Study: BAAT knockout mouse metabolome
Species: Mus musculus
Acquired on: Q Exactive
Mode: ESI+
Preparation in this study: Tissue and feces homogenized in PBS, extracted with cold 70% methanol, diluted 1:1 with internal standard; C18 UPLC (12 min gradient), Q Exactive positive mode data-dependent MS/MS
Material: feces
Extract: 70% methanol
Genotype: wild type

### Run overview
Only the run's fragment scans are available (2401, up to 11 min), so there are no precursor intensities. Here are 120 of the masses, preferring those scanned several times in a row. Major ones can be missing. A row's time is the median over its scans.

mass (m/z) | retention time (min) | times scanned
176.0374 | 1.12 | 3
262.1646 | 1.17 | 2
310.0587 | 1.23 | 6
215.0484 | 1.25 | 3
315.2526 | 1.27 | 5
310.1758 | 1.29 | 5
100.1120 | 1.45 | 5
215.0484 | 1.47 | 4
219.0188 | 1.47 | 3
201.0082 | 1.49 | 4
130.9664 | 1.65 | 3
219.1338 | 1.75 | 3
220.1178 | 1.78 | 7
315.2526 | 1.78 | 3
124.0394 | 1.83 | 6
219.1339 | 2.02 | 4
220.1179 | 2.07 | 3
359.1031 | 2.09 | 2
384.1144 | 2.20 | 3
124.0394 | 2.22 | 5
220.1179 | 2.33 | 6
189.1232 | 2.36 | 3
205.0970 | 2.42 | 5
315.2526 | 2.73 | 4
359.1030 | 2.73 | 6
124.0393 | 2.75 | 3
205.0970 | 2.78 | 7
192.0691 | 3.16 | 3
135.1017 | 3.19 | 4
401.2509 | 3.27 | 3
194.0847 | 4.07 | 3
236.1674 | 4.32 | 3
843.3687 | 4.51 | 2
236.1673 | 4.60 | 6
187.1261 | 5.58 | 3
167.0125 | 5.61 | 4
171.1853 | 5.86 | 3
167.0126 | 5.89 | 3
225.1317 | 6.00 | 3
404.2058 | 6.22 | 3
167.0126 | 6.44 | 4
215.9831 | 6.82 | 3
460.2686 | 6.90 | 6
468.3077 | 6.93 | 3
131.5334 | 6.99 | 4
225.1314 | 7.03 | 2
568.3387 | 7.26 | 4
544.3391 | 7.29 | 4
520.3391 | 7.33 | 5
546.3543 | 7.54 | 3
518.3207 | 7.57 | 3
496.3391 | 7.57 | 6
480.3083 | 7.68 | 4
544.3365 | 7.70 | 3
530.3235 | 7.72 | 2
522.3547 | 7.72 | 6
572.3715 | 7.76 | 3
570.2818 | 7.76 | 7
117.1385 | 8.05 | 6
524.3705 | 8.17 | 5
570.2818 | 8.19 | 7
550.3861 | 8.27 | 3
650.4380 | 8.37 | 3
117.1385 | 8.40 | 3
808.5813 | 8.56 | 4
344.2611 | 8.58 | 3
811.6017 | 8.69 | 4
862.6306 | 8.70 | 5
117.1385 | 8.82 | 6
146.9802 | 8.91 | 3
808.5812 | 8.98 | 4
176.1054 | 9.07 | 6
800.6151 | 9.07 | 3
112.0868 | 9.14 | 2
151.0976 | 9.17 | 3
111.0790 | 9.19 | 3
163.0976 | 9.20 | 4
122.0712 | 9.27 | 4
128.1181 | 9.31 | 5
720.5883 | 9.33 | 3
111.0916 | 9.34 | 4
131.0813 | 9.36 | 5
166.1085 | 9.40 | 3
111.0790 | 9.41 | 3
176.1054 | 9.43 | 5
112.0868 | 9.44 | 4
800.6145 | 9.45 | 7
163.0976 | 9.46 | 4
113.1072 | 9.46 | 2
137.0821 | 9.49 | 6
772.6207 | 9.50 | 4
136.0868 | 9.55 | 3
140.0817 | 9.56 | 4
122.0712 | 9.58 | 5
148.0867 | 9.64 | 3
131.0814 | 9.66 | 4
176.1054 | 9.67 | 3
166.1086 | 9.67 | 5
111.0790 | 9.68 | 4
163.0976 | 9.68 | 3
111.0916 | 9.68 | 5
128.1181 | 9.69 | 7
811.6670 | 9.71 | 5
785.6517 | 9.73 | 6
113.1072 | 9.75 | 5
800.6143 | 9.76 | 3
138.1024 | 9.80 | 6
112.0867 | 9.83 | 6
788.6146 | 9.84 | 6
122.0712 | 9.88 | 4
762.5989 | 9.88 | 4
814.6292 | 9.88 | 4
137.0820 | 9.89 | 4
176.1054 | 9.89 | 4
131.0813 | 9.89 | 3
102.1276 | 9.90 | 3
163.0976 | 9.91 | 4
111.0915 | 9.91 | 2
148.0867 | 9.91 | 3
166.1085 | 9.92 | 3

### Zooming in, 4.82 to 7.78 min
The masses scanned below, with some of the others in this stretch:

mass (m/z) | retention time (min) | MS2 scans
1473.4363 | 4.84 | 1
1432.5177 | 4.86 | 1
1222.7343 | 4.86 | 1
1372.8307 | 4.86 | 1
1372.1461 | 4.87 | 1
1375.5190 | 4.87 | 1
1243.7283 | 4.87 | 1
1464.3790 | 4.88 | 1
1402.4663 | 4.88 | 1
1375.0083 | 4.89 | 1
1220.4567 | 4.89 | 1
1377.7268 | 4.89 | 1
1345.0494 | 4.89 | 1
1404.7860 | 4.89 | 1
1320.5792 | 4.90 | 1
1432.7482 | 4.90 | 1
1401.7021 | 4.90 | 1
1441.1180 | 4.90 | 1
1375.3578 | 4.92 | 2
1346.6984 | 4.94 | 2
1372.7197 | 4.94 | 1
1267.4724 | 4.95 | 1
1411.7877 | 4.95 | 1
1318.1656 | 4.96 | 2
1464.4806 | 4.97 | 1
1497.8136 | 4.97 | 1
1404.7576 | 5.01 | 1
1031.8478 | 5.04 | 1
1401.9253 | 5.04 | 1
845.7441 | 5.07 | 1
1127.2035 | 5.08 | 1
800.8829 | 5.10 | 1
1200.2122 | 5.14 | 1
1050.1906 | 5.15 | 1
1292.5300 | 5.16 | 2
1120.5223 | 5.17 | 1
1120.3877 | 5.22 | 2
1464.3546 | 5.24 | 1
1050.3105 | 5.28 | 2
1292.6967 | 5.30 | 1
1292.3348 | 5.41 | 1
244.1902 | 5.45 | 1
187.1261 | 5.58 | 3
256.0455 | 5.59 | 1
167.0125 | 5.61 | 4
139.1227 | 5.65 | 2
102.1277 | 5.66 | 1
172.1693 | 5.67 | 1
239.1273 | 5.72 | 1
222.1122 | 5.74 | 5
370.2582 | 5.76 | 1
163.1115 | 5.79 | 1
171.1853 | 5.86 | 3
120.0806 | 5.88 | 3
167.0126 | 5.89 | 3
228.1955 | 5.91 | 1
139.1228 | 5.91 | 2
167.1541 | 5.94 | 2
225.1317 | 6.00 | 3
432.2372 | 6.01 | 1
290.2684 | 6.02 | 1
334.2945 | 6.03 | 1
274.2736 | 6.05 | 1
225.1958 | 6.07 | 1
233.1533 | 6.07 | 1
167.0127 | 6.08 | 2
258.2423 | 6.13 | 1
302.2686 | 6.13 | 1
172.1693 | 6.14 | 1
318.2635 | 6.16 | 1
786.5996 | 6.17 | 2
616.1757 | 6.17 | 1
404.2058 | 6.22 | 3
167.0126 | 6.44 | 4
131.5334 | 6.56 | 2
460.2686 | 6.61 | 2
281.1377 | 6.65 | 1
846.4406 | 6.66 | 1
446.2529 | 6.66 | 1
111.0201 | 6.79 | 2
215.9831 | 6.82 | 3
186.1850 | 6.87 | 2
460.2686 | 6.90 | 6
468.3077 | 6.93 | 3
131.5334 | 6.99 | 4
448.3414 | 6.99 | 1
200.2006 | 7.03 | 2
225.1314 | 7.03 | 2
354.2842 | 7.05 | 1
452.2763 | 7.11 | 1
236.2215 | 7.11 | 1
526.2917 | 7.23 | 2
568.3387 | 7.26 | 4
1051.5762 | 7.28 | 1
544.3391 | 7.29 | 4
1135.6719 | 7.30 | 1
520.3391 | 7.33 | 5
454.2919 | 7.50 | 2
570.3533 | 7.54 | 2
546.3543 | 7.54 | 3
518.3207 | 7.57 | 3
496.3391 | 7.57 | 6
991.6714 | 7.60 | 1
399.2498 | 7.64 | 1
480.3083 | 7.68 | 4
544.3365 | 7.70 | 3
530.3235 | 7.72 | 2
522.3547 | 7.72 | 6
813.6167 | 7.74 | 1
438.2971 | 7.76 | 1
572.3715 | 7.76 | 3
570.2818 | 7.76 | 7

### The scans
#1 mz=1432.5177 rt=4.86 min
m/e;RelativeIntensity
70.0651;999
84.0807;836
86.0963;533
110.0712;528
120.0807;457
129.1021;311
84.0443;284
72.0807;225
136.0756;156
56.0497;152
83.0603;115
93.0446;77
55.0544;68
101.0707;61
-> Small ions: 136.0756 C8H10NO+, 129.1021 C6H13N2O+, 120.0807 C8H10N+, 110.0712 C5H8N3+, 101.0707 C4H9N2O+, 93.0446 C5H5N2+, 86.0963 C5H12N+, 84.0807 C5H10N+, 84.0443 C4H6NO+, 83.0603 C4H7N2+, 72.0807 C4H10N+, 70.0651 C4H8N+, 56.0497 C3H6N+, 55.0544 C4H7+. Possible markers: 136.0756 (tyrosine immonium), 120.0807 (phenylalanine immonium), 110.0712 (histidine immonium).

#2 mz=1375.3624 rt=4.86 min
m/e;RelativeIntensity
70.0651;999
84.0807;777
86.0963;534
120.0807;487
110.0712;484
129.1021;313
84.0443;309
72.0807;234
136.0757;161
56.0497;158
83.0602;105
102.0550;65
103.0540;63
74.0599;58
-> Small ions: 136.0757 C8H10NO+, 129.1021 C6H13N2O+, 120.0807 C8H10N+, 110.0712 C5H8N3+, 103.0540 C8H7+, 102.0550 C4H8NO2+, 86.0963 C5H12N+, 84.0807 C5H10N+, 84.0443 C4H6NO+, 83.0602 C4H7N2+, 74.0599 C3H8NO+, 72.0807 C4H10N+, 70.0651 C4H8N+, 56.0497 C3H6N+. Possible markers: 136.0757 (tyrosine immonium), 120.0807 (phenylalanine immonium), 110.0712 (histidine immonium).

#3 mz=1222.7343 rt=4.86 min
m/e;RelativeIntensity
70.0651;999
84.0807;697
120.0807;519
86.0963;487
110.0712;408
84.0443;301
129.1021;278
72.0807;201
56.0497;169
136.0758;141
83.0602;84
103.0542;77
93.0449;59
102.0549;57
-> Small ions: 136.0758 C8H10NO+, 129.1021 C6H13N2O+, 120.0807 C8H10N+, 110.0712 C5H8N3+, 103.0542 C8H7+, 102.0549 C4H8NO2+, 93.0449 C5H5N2+, 86.0963 C5H12N+, 84.0807 C5H10N+, 84.0443 C4H6NO+, 83.0602 C4H7N2+, 72.0807 C4H10N+, 70.0651 C4H8N+, 56.0497 C3H6N+. Possible markers: 120.0807 (phenylalanine immonium), 110.0712 (histidine immonium), 86.0963 (leucine or isoleucine immonium).

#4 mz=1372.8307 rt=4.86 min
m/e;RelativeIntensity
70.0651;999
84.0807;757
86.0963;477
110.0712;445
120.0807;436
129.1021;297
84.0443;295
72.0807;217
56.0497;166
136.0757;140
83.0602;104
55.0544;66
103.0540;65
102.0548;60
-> Small ions: 136.0757 C8H10NO+, 129.1021 C6H13N2O+, 120.0807 C8H10N+, 110.0712 C5H8N3+, 103.0540 C8H7+, 102.0548 C4H8NO2+, 86.0963 C5H12N+, 84.0807 C5H10N+, 84.0443 C4H6NO+, 83.0602 C4H7N2+, 72.0807 C4H10N+, 70.0651 C4H8N+, 56.0497 C3H6N+, 55.0544 C4H7+. Possible markers: 120.0807 (phenylalanine immonium), 110.0712 (histidine immonium), 86.0963 (leucine or isoleucine immonium).

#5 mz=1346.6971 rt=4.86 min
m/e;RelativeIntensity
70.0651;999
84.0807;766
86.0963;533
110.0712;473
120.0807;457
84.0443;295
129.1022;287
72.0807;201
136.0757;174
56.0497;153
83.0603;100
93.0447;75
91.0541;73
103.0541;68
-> Tentative composition C60H96N15O20+. Another ion of the same compound would help confirm this. Estimated probability 0.57.
Annotated peaks: 56.0497 C3H6N+; 70.0651 C4H8N+; 72.0807 C4H10N+; 83.0603 C4H7N2+; 84.0443 C4H6NO+; 84.0807 C5H10N+; 86.0963 C5H12N+; 91.0541 C7H7+; 93.0447 C5H5N2+; 103.0541 C8H7+; 110.0712 C5H8N3+; 120.0807 C8H10N+; 129.1022 C6H13N2O+; 136.0757 C8H10NO+

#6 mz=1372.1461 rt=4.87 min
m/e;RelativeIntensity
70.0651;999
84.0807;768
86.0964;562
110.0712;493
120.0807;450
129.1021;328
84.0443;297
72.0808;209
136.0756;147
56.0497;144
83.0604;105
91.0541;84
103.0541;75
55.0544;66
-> Small ions: 136.0756 C8H10NO+, 129.1021 C6H13N2O+, 120.0807 C8H10N+, 110.0712 C5H8N3+, 103.0541 C8H7+, 91.0541 C7H7+, 86.0964 C5H12N+, 84.0807 C5H10N+, 84.0443 C4H6NO+, 83.0604 C4H7N2+, 72.0808 C4H10N+, 70.0651 C4H8N+, 56.0497 C3H6N+, 55.0544 C4H7+. Possible markers: 120.0807 (phenylalanine immonium), 110.0712 (histidine immonium), 86.0964 (leucine or isoleucine immonium).

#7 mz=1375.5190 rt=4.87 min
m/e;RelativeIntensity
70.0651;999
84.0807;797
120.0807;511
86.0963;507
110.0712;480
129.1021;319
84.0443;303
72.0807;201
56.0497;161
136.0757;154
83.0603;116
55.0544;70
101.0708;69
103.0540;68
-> Small ions: 136.0757 C8H10NO+, 129.1021 C6H13N2O+, 120.0807 C8H10N+, 110.0712 C5H8N3+, 103.0540 C8H7+, 101.0708 C4H9N2O+, 86.0963 C5H12N+, 84.0807 C5H10N+, 84.0443 C4H6NO+, 83.0603 C4H7N2+, 72.0807 C4H10N+, 70.0651 C4H8N+, 56.0497 C3H6N+, 55.0544 C4H7+. Possible markers: 136.0757 (tyrosine immonium), 120.0807 (phenylalanine immonium), 110.0712 (histidine immonium).

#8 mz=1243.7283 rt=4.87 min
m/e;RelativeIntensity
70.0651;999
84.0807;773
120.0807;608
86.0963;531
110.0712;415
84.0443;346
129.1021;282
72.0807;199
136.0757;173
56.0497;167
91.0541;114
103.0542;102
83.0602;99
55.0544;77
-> Small ions: 136.0757 C8H10NO+, 129.1021 C6H13N2O+, 120.0807 C8H10N+, 110.0712 C5H8N3+, 103.0542 C8H7+, 91.0541 C7H7+, 86.0963 C5H12N+, 84.0807 C5H10N+, 84.0443 C4H6NO+, 83.0602 C4H7N2+, 72.0807 C4H10N+, 70.0651 C4H8N+, 56.0497 C3H6N+, 55.0544 C4H7+. Possible markers: 136.0757 (tyrosine immonium), 120.0807 (phenylalanine immonium), 110.0712 (histidine immonium).

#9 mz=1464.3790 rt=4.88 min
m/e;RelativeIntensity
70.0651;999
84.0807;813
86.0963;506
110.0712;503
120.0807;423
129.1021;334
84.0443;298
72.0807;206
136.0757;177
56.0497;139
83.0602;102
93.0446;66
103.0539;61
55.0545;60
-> Small ions: 136.0757 C8H10NO+, 129.1021 C6H13N2O+, 120.0807 C8H10N+, 110.0712 C5H8N3+, 103.0539 C8H7+, 93.0446 C5H5N2+, 86.0963 C5H12N+, 84.0807 C5H10N+, 84.0443 C4H6NO+, 83.0602 C4H7N2+, 72.0807 C4H10N+, 70.0651 C4H8N+, 56.0497 C3H6N+, 55.0545 C4H7+. Possible markers: 136.0757 (tyrosine immonium), 120.0807 (phenylalanine immonium), 110.0712 (histidine immonium).

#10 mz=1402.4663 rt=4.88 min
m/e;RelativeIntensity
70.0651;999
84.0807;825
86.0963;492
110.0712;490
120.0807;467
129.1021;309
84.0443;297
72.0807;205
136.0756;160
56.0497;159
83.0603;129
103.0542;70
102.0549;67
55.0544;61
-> Small ions: 136.0756 C8H10NO+, 129.1021 C6H13N2O+, 120.0807 C8H10N+, 110.0712 C5H8N3+, 103.0542 C8H7+, 102.0549 C4H8NO2+, 86.0963 C5H12N+, 84.0807 C5H10N+, 84.0443 C4H6NO+, 83.0603 C4H7N2+, 72.0807 C4H10N+, 70.0651 C4H8N+, 56.0497 C3H6N+, 55.0544 C4H7+. Possible markers: 136.0756 (tyrosine immonium), 120.0807 (phenylalanine immonium), 110.0712 (histidine immonium).

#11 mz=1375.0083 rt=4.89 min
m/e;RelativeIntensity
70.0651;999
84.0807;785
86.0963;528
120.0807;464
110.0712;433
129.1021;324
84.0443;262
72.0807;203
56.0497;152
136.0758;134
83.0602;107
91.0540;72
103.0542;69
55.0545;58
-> Small ions: 136.0758 C8H10NO+, 129.1021 C6H13N2O+, 120.0807 C8H10N+, 110.0712 C5H8N3+, 103.0542 C8H7+, 91.0540 C7H7+, 86.0963 C5H12N+, 84.0807 C5H10N+, 84.0443 C4H6NO+, 83.0602 C4H7N2+, 72.0807 C4H10N+, 70.0651 C4H8N+, 56.0497 C3H6N+, 55.0545 C4H7+. Possible markers: 120.0807 (phenylalanine immonium), 110.0712 (histidine immonium), 86.0963 (leucine or isoleucine immonium).

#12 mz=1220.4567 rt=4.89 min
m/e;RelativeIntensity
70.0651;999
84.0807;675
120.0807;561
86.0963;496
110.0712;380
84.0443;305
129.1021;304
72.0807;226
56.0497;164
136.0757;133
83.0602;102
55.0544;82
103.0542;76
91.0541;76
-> Tentative composition C53H70N15O15S2+. Another ion of the same compound would help confirm this. Estimated probability 0.64.
Annotated peaks: 55.0544 C4H7+; 56.0497 C3H6N+; 70.0651 C4H8N+; 72.0807 C4H10N+; 83.0602 C4H7N2+; 84.0443 C4H6NO+; 84.0807 C5H10N+; 86.0963 C5H12N+; 91.0541 C7H7+; 103.0542 C8H7+; 110.0712 C5H8N3+; 120.0807 C8H10N+; 129.1021 C6H13N2O+; 136.0757 C8H10NO+

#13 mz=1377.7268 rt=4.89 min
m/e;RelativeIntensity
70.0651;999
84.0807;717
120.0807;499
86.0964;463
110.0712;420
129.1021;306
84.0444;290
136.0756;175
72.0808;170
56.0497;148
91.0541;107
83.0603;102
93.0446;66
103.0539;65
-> Small ions: 136.0756 C8H10NO+, 129.1021 C6H13N2O+, 120.0807 C8H10N+, 110.0712 C5H8N3+, 103.0539 C8H7+, 93.0446 C5H5N2+, 91.0541 C7H7+, 86.0964 C5H12N+, 84.0807 C5H10N+, 84.0444 C4H6NO+, 83.0603 C4H7N2+, 72.0808 C4H10N+, 70.0651 C4H8N+, 56.0497 C3H6N+. Possible markers: 136.0756 (tyrosine immonium), 120.0807 (phenylalanine immonium), 110.0712 (histidine immonium).

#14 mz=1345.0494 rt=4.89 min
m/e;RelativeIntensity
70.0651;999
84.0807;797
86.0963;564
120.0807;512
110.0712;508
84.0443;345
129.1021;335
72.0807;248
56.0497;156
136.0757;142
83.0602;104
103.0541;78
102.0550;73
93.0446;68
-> Small ions: 136.0757 C8H10NO+, 129.1021 C6H13N2O+, 120.0807 C8H10N+, 110.0712 C5H8N3+, 103.0541 C8H7+, 102.0550 C4H8NO2+, 93.0446 C5H5N2+, 86.0963 C5H12N+, 84.0807 C5H10N+, 84.0443 C4H6NO+, 83.0602 C4H7N2+, 72.0807 C4H10N+, 70.0651 C4H8N+, 56.0497 C3H6N+. Possible markers: 120.0807 (phenylalanine immonium), 110.0712 (histidine immonium), 86.0963 (leucine or isoleucine immonium).

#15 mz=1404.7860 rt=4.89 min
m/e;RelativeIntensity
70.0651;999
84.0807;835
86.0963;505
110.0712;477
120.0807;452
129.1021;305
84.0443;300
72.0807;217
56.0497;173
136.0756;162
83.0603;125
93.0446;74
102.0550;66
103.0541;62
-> Small ions: 136.0756 C8H10NO+, 129.1021 C6H13N2O+, 120.0807 C8H10N+, 110.0712 C5H8N3+, 103.0541 C8H7+, 102.0550 C4H8NO2+, 93.0446 C5H5N2+, 86.0963 C5H12N+, 84.0807 C5H10N+, 84.0443 C4H6NO+, 83.0603 C4H7N2+, 72.0807 C4H10N+, 70.0651 C4H8N+, 56.0497 C3H6N+. Possible markers: 136.0756 (tyrosine immonium), 120.0807 (phenylalanine immonium), 110.0712 (histidine immonium).

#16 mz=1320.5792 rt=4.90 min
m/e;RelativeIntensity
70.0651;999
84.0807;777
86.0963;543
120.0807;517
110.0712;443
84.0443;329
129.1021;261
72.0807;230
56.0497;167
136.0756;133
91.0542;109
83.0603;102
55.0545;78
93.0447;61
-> Small ions: 136.0756 C8H10NO+, 129.1021 C6H13N2O+, 120.0807 C8H10N+, 110.0712 C5H8N3+, 93.0447 C5H5N2+, 91.0542 C7H7+, 86.0963 C5H12N+, 84.0807 C5H10N+, 84.0443 C4H6NO+, 83.0603 C4H7N2+, 72.0807 C4H10N+, 70.0651 C4H8N+, 56.0497 C3H6N+, 55.0545 C4H7+. Possible markers: 120.0807 (phenylalanine immonium), 110.0712 (histidine immonium), 86.0963 (leucine or isoleucine immonium).

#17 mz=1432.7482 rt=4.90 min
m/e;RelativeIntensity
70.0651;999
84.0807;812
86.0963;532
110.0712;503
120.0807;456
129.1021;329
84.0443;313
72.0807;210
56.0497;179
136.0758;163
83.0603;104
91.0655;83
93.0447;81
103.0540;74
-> Small ions: 136.0758 C8H10NO+, 129.1021 C6H13N2O+, 120.0807 C8H10N+, 110.0712 C5H8N3+, 103.0540 C8H7+, 93.0447 C5H5N2+, 86.0963 C5H12N+, 84.0807 C5H10N+, 84.0443 C4H6NO+, 83.0603 C4H7N2+, 72.0807 C4H10N+, 70.0651 C4H8N+, 56.0497 C3H6N+. Possible markers: 136.0758 (tyrosine immonium), 120.0807 (phenylalanine immonium), 110.0712 (histidine immonium).

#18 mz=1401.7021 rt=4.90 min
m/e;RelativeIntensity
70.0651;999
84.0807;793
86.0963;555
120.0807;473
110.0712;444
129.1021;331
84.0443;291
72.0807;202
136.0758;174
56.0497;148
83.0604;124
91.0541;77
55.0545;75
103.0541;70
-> Small ions: 136.0758 C8H10NO+, 129.1021 C6H13N2O+, 120.0807 C8H10N+, 110.0712 C5H8N3+, 103.0541 C8H7+, 91.0541 C7H7+, 86.0963 C5H12N+, 84.0807 C5H10N+, 84.0443 C4H6NO+, 83.0604 C4H7N2+, 72.0807 C4H10N+, 70.0651 C4H8N+, 56.0497 C3H6N+, 55.0545 C4H7+. Possible markers: 136.0758 (tyrosine immonium), 120.0807 (phenylalanine immonium), 110.0712 (histidine immonium).

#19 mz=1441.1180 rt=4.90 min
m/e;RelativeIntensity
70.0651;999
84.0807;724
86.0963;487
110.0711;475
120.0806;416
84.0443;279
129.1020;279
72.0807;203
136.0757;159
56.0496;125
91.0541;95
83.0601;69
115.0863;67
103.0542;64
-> Small ions: 136.0757 C8H10NO+, 129.1020 C6H13N2O+, 120.0806 C8H10N+, 115.0863 C5H11N2O+, 110.0711 C5H8N3+, 103.0542 C8H7+, 91.0541 C7H7+, 86.0963 C5H12N+, 84.0807 C5H10N+, 84.0443 C4H6NO+, 83.0601 C4H7N2+, 72.0807 C4H10N+, 70.0651 C4H8N+, 56.0496 C3H6N+. Possible markers: 136.0757 (tyrosine immonium), 120.0806 (phenylalanine immonium), 110.0711 (histidine immonium).

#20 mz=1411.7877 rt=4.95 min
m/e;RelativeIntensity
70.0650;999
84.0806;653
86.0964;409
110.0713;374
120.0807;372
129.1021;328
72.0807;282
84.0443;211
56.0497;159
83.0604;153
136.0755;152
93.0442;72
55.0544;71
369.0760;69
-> Small ions: 136.0755 C8H10NO+, 129.1021 C6H13N2O+, 120.0807 C8H10N+, 110.0713 C5H8N3+, 93.0442 C5H5N2+, 86.0964 C5H12N+, 84.0806 C5H10N+, 84.0443 C4H6NO+, 83.0604 C4H7N2+, 72.0807 C4H10N+, 70.0650 C4H8N+, 56.0497 C3H6N+, 55.0544 C4H7+. Possible markers: 136.0755 (tyrosine immonium), 120.0807 (phenylalanine immonium), 110.0713 (histidine immonium).

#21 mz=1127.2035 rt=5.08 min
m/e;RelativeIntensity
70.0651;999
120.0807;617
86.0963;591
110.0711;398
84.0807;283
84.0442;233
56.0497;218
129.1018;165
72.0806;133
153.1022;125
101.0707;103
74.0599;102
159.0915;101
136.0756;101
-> Small ions: 159.0915 C10H11N2+, 153.1022 C8H13N2O+, 136.0756 C8H10NO+, 129.1018 C6H13N2O+, 120.0807 C8H10N+, 110.0711 C5H8N3+, 101.0707 C4H9N2O+, 86.0963 C5H12N+, 84.0807 C5H10N+, 84.0442 C4H6NO+, 74.0599 C3H8NO+, 72.0806 C4H10N+, 70.0651 C4H8N+, 56.0497 C3H6N+. Possible markers: 120.0807 (phenylalanine immonium), 110.0711 (histidine immonium), 86.0963 (leucine or isoleucine immonium).

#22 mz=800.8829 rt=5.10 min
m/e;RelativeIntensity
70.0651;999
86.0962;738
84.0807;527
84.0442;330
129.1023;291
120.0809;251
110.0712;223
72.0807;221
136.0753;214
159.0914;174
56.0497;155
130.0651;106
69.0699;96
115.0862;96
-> Small ions: 159.0914 C10H11N2+, 136.0753 C8H10NO+, 130.0651 C9H8N+, 129.1023 C6H13N2O+, 120.0809 C8H10N+, 115.0862 C5H11N2O+, 110.0712 C5H8N3+, 86.0962 C5H12N+, 84.0807 C5H10N+, 84.0442 C4H6NO+, 72.0807 C4H10N+, 70.0651 C4H8N+, 69.0699 C5H9+, 56.0497 C3H6N+. Possible markers: 159.0914 (tryptophan immonium), 136.0753 (tyrosine immonium), 120.0809 (phenylalanine immonium).

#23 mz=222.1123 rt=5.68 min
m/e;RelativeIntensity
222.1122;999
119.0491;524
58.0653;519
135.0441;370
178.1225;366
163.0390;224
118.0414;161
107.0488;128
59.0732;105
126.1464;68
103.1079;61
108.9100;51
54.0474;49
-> The ion is C12H16NO3+. Estimated probability 1.00.
Annotated peaks: 58.0653 C3H8N+; 107.0488 C7H7O+; 118.0414 C8H6O+•; 119.0491 C8H7O+; 135.0441 C8H7O2+ loss of C4H9NO; 163.0390 C9H7O3+ loss of C3H9N; 178.1225 C11H16NO+ loss of CO2; 222.1122 precursor

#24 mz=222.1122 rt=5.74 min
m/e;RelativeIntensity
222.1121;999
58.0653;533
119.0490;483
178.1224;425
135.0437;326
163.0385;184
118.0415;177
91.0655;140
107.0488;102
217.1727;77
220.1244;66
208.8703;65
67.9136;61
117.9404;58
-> The ion is C12H16NO3+. Estimated probability 1.00.
Annotated peaks: 58.0653 C3H8N+; 107.0488 C7H7O+; 118.0415 C8H6O+•; 119.0490 C8H7O+; 135.0437 C8H7O2+ loss of C4H9NO; 163.0385 C9H7O3+ loss of C3H9N; 178.1224 C11H16NO+ loss of CO2; 222.1121 precursor

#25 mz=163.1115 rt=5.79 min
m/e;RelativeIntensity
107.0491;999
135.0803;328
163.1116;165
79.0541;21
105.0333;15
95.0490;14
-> The ion is C11H15O+. Estimated probability 1.00.
Annotated peaks: 107.0491 C7H7O+ loss of C4H8; 135.0803 C9H11O+ loss of C2H4; 163.1116 precursor

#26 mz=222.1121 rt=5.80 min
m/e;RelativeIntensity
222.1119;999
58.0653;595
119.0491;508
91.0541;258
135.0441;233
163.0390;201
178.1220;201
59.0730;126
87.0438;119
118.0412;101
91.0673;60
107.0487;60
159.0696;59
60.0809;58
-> The ion is C12H16NO3+. Estimated probability 1.00.
Annotated peaks: 58.0653 C3H8N+; 60.0809 C3H10N+; 87.0438 C4H7O2+; 91.0541 C7H7+; 107.0487 C7H7O+; 118.0412 C8H6O+•; 119.0491 C8H7O+; 135.0441 C8H7O2+ loss of C4H9NO; 163.0390 C9H7O3+ loss of C3H9N; 178.1220 C11H16NO+ loss of CO2; 222.1119 precursor

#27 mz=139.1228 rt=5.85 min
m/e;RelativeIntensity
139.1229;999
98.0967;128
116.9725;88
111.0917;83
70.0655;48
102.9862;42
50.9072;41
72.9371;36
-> The ion is C8H15N2+. Estimated probability 0.98.
Annotated peaks: 70.0655 C4H8N+ loss of C4H7N; 98.0967 C6H12N+ loss of C2H3N; 111.0917 C6H11N2+ loss of C2H4; 139.1229 precursor

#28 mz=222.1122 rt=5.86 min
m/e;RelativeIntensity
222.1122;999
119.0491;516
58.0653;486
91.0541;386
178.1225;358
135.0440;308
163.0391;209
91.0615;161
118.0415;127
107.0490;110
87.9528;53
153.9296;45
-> The ion is C12H16NO3+. Estimated probability 1.00.
Annotated peaks: 58.0653 C3H8N+; 91.0541 C7H7+; 107.0490 C7H7O+; 118.0415 C8H6O+•; 119.0491 C8H7O+; 135.0440 C8H7O2+ loss of C4H9NO; 163.0391 C9H7O3+ loss of C3H9N; 178.1225 C11H16NO+ loss of CO2; 222.1122 precursor

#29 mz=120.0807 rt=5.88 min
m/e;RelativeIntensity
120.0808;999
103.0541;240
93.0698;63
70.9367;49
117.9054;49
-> The ion is C8H10N+. Estimated probability 1.00.
Annotated peaks: 93.0698 C7H9+ loss of HCN; 103.0541 C8H7+ loss of NH3; 120.0808 precursor

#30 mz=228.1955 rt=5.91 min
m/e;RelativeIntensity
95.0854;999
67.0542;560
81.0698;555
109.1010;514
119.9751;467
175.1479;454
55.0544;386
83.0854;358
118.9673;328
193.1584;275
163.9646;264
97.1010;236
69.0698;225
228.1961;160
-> The ion is C13H26NO2+. Estimated probability 0.99.
Annotated peaks: 55.0544 C4H7+; 67.0542 C5H7+; 69.0698 C5H9+; 81.0698 C6H9+; 83.0854 C6H11+; 95.0854 C7H11+; 97.1010 C7H13+; 109.1010 C8H13+; 175.1479 C13H19+ loss of 2 H2O + NH3; 193.1584 C13H21O+ loss of H2O + NH3; 228.1961 precursor

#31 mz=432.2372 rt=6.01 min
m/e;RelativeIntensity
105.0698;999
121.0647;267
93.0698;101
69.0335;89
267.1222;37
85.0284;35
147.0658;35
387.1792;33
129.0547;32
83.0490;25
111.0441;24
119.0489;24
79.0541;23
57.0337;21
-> Tentative composition C24H34NO6+. Estimated probability 0.85.
Annotated peaks: 69.0335 C4H5O+; 93.0698 C7H9+; 105.0698 C8H9+; 121.0647 C8H9O+

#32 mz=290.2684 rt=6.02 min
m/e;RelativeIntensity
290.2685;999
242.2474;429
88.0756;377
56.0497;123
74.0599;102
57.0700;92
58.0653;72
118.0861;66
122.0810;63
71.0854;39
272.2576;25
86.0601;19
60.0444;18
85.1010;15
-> The ion is C16H36NO3+. Estimated probability 0.99. Class: Organonitrogen compounds.
Annotated peaks: 56.0497 C3H6N+; 57.0700 C4H9+; 58.0653 C3H8N+; 60.0444 C2H6NO+; 71.0854 C5H11+; 74.0599 C3H8NO+; 86.0601 C4H8NO+; 88.0756 C4H10NO+; 118.0861 C5H12NO2+; 122.0810 C4H12NO3+; 242.2474 C15H32NO+ loss of CH4O2; 272.2576 C16H34NO2+ loss of H2O; 290.2685 precursor

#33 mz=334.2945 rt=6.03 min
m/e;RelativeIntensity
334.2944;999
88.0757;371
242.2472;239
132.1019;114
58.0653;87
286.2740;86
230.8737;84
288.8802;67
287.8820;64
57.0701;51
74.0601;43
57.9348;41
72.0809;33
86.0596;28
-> The ion is C18H40NO4+. Estimated probability 0.97.
Annotated peaks: 57.0701 C4H9+; 58.0653 C3H8N+; 72.0809 C4H10N+; 74.0601 C3H8NO+; 86.0596 C4H8NO+; 88.0757 C4H10NO+; 132.1019 C6H14NO2+; 242.2472 C15H32NO+ loss of C3H8O3; 286.2740 C17H36NO2+ loss of CH4O2; 334.2944 precursor

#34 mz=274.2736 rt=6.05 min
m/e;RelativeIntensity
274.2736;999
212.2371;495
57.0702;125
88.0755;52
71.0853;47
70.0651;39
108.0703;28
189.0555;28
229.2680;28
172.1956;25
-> Ion C16H36NO2+, likely [M+H]+ of C16H35NO2; structure open. Estimated probability 0.95.
Annotated peaks: 57.0702 C4H9+; 70.0651 C4H8N+; 71.0853 C5H11+; 88.0755 C4H10NO+; 212.2371 C14H30N+ loss of C2H6O2; 274.2736 precursor
Possible structures for C16H35NO2 [M+H]+ (probability): 2-[2-(dodecylamino)ethoxy]ethanol, CCCCCCCCCCCCNCCOCCO 8%; Lauryldiethanolamine, CCCCCCCCCCCCN(CCO)CCO 5%; other 87%

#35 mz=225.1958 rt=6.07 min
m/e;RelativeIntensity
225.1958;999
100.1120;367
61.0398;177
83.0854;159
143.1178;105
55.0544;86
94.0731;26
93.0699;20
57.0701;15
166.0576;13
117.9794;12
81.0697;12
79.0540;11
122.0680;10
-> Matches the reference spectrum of Dicyclohexylurea. Formula C13H24N2O, ion [M+H]+, structure O=C(NC1CCCCC1)NC1CCCCC1.
Annotated peaks: 55.0544 C4H7+; 83.0854 C6H11+; 100.1120 C6H14N+; 143.1178 C7H15N2O+ loss of C6H10; 225.1958 precursor

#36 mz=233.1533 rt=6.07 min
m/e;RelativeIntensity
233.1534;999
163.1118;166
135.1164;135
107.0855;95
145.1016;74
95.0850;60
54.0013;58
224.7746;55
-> The ion is C15H21O2+. Estimated probability 0.99.
Annotated peaks: 95.0850 C7H11+; 107.0855 C8H11+; 135.1164 C10H15+ loss of C5H6O2; 145.1016 C11H13+ loss of C4H8O2; 163.1118 C11H15O+ loss of C4H6O; 233.1534 precursor

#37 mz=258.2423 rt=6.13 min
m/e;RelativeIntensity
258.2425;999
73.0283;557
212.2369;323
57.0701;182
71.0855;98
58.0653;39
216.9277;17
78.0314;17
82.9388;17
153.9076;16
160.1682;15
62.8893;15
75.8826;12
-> Ion C15H32NO2+, likely [M+H]+ of C15H31NO2; structure open. Estimated probability 0.85.
Annotated peaks: 57.0701 C4H9+; 58.0653 C3H8N+; 71.0855 C5H11+; 73.0283 C3H5O2+; 212.2369 C14H30N+ loss of CH2O2; 258.2425 precursor

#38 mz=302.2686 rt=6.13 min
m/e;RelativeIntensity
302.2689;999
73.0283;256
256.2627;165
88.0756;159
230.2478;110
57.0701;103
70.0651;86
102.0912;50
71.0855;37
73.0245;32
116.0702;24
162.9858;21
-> Ion C17H36NO3+, likely [M+H]+ of C17H35NO3; structure open. Estimated probability 0.72.
Annotated peaks: 57.0701 C4H9+; 70.0651 C4H8N+; 71.0855 C5H11+; 73.0283 C3H5O2+; 88.0756 C4H10NO+; 102.0912 C5H12NO+; 116.0702 C5H10NO2+; 230.2478 C14H32NO+ loss of C3H4O2; 256.2627 C16H34NO+ loss of CH2O2; 302.2689 precursor

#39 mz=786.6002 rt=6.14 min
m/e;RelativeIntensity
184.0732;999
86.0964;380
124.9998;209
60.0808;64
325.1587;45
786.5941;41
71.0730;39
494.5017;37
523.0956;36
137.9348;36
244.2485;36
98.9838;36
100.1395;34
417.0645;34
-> [M+H]+ of PC 36:2, C44H84NO8P (rule-based lipid annotation).
Annotated peaks: 60.0808 C3H10N+; 86.0964 C5H12N+; 124.9998 C2H6O4P+; 184.0732 C5H15NO4P+; 786.5941 precursor

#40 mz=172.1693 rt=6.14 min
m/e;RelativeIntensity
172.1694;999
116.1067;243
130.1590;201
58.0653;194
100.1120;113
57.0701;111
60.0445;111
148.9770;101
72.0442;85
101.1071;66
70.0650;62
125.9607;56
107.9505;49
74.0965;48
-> Ion C10H22NO+, likely [M+H]+ of C10H21NO; structure open. Estimated probability 0.95.
Annotated peaks: 57.0701 C4H9+; 58.0653 C3H8N+; 60.0445 C2H6NO+; 70.0650 C4H8N+; 72.0442 C3H6NO+; 74.0965 C4H12N+ loss of C6H10O; 100.1120 C6H14N+ loss of C4H8O; 116.1067 C6H14NO+ loss of C4H8; 130.1590 C8H20N+ loss of C2H2O; 172.1694 precursor
Possible structures for C10H21NO [M+H]+ (probability): N,N-Dibutylacetamide, CCCCN(CCCC)C(C)=O 39%; N,N-bis(2-methylpropyl)acetamide, CC(=O)N(CC(C)C)CC(C)C 4%; other 57%

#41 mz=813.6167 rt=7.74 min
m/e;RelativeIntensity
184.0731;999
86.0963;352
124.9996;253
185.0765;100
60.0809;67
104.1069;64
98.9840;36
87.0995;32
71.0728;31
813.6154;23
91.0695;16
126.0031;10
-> Probably PC 38:3, C46H86NO8P, as [M+H]+. What was isolated is the M+1 isotope of that ion. Estimated probability 0.72.

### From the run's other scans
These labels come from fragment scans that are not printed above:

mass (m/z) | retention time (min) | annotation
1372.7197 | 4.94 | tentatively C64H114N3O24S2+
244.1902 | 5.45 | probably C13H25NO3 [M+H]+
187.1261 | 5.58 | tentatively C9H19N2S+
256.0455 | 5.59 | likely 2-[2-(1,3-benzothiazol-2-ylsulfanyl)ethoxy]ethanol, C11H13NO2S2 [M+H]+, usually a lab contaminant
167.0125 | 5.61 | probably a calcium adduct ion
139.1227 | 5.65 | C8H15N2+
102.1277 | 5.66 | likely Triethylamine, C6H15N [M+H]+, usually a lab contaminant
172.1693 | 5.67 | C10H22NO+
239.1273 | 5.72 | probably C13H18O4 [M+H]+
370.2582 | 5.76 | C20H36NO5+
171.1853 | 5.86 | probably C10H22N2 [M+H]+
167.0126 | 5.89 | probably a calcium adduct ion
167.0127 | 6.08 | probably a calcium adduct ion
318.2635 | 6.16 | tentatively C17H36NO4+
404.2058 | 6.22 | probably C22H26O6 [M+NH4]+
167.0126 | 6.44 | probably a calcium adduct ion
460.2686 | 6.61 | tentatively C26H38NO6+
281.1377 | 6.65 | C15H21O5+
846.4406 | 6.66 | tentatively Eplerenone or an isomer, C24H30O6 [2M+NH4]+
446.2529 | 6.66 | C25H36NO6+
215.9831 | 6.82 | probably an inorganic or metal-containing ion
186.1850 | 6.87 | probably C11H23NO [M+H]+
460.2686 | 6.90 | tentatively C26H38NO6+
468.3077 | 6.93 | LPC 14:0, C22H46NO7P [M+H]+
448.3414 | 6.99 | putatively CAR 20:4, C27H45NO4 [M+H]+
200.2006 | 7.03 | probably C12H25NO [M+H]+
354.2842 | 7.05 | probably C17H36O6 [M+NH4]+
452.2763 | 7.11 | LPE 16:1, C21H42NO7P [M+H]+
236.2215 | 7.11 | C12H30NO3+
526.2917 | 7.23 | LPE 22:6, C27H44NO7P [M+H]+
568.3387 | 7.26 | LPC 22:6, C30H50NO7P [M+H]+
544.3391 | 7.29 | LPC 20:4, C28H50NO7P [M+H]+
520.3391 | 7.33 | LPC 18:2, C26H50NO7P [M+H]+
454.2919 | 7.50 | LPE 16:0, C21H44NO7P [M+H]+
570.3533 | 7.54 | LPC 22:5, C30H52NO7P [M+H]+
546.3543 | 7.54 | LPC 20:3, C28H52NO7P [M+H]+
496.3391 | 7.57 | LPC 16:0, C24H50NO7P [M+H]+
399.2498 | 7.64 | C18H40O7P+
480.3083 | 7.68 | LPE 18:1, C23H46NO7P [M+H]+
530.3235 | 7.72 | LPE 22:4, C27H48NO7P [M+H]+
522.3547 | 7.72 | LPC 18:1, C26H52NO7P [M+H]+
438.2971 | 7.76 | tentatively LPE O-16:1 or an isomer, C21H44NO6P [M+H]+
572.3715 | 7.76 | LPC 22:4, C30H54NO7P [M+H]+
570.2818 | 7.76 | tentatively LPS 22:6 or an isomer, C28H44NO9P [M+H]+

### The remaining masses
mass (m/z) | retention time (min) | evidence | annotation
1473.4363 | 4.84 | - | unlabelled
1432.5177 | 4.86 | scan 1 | unlabelled
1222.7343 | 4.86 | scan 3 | unlabelled
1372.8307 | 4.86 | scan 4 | unlabelled
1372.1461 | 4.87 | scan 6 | unlabelled
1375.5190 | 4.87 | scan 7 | unlabelled
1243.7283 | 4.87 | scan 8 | unlabelled
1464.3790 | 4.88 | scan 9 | unlabelled
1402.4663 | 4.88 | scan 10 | unlabelled
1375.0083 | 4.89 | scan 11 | unlabelled
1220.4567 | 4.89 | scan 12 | tentatively C53H70N15O15S2+
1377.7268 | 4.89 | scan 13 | unlabelled
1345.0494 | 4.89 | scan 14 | unlabelled
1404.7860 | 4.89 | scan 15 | unlabelled
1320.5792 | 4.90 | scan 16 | unlabelled
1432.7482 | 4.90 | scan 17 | unlabelled
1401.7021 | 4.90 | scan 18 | unlabelled
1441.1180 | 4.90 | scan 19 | unlabelled
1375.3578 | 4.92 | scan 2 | unlabelled
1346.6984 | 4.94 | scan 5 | tentatively C60H96N15O20+
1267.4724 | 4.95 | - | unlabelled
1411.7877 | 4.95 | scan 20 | unlabelled
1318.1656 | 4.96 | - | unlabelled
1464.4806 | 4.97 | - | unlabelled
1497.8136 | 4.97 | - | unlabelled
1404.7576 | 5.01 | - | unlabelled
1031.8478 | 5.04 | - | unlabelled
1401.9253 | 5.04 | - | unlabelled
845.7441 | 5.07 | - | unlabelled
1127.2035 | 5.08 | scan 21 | unlabelled
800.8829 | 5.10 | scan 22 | unlabelled
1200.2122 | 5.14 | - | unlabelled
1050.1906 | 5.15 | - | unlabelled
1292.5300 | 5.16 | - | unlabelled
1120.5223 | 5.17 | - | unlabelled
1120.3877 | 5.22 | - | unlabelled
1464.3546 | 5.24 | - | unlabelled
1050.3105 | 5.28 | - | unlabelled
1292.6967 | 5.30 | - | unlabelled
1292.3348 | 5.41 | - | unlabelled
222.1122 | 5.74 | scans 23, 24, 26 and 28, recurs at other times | C12H16NO3+ (perhaps background, or a peak's tail)
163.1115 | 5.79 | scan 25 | C11H15O+
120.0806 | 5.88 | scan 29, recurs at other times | C8H10N+ (perhaps background, or a peak's tail)
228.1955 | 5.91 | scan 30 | C13H26NO2+
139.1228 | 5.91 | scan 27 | C8H15N2+
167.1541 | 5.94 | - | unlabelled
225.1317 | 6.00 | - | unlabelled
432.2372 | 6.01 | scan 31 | tentatively C24H34NO6+
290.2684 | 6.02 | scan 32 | C16H36NO3+
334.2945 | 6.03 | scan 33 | C18H40NO4+
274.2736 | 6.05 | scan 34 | probably C16H35NO2 [M+H]+
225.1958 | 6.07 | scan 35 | putatively Dicyclohexylurea, C13H24N2O [M+H]+, usually a lab contaminant
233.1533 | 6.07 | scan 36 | C15H21O2+
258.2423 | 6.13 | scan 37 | probably C15H31NO2 [M+H]+
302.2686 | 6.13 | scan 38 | probably C17H35NO3 [M+H]+
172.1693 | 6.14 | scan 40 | probably C10H21NO [M+H]+
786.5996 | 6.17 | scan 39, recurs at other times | PC 36:2, C44H84NO8P [M+H]+ (perhaps background, or a peak's tail)
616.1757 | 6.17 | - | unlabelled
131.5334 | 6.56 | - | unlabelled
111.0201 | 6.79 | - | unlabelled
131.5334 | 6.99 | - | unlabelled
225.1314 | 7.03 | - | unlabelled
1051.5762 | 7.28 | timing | probably [2M+H]+ of the molecule that gives 526.2917 (LPE 22:6)
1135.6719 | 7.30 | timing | probably [2M+H]+ of the molecule that gives 568.3387 (LPC 22:6)
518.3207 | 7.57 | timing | probably [M+Na]+ of the molecule that gives 496.3391 (LPC 16:0)
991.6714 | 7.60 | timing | probably [2M+H]+ of the molecule that gives 496.3391 (LPC 16:0)
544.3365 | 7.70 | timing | probably [M+Na]+ of the molecule that gives 522.3547 (LPC 18:1)
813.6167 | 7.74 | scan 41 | perhaps an isotope peak of C46H87NO8P+

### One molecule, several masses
- At 7.23 min, 2 masses probably come from one molecule, LPE 22:6 (C27H44NO7P): 526.2917 [M+H]+ and 1051.5762 [2M+H]+.
- At 7.26 min, 2 masses probably come from one molecule, LPC 22:6 (C30H50NO7P): 568.3387 [M+H]+ and 1135.6719 [2M+H]+.
- At 7.57 min, 3 masses probably come from one molecule, LPC 16:0 (C24H50NO7P): 496.3391 [M+H]+, 518.3207 [M+Na]+ and 991.6714 [2M+H]+.
- At 7.72 min, 2 masses probably come from one molecule, LPC 18:1 (C26H52NO7P): 522.3547 [M+H]+ and 544.3365 [M+Na]+.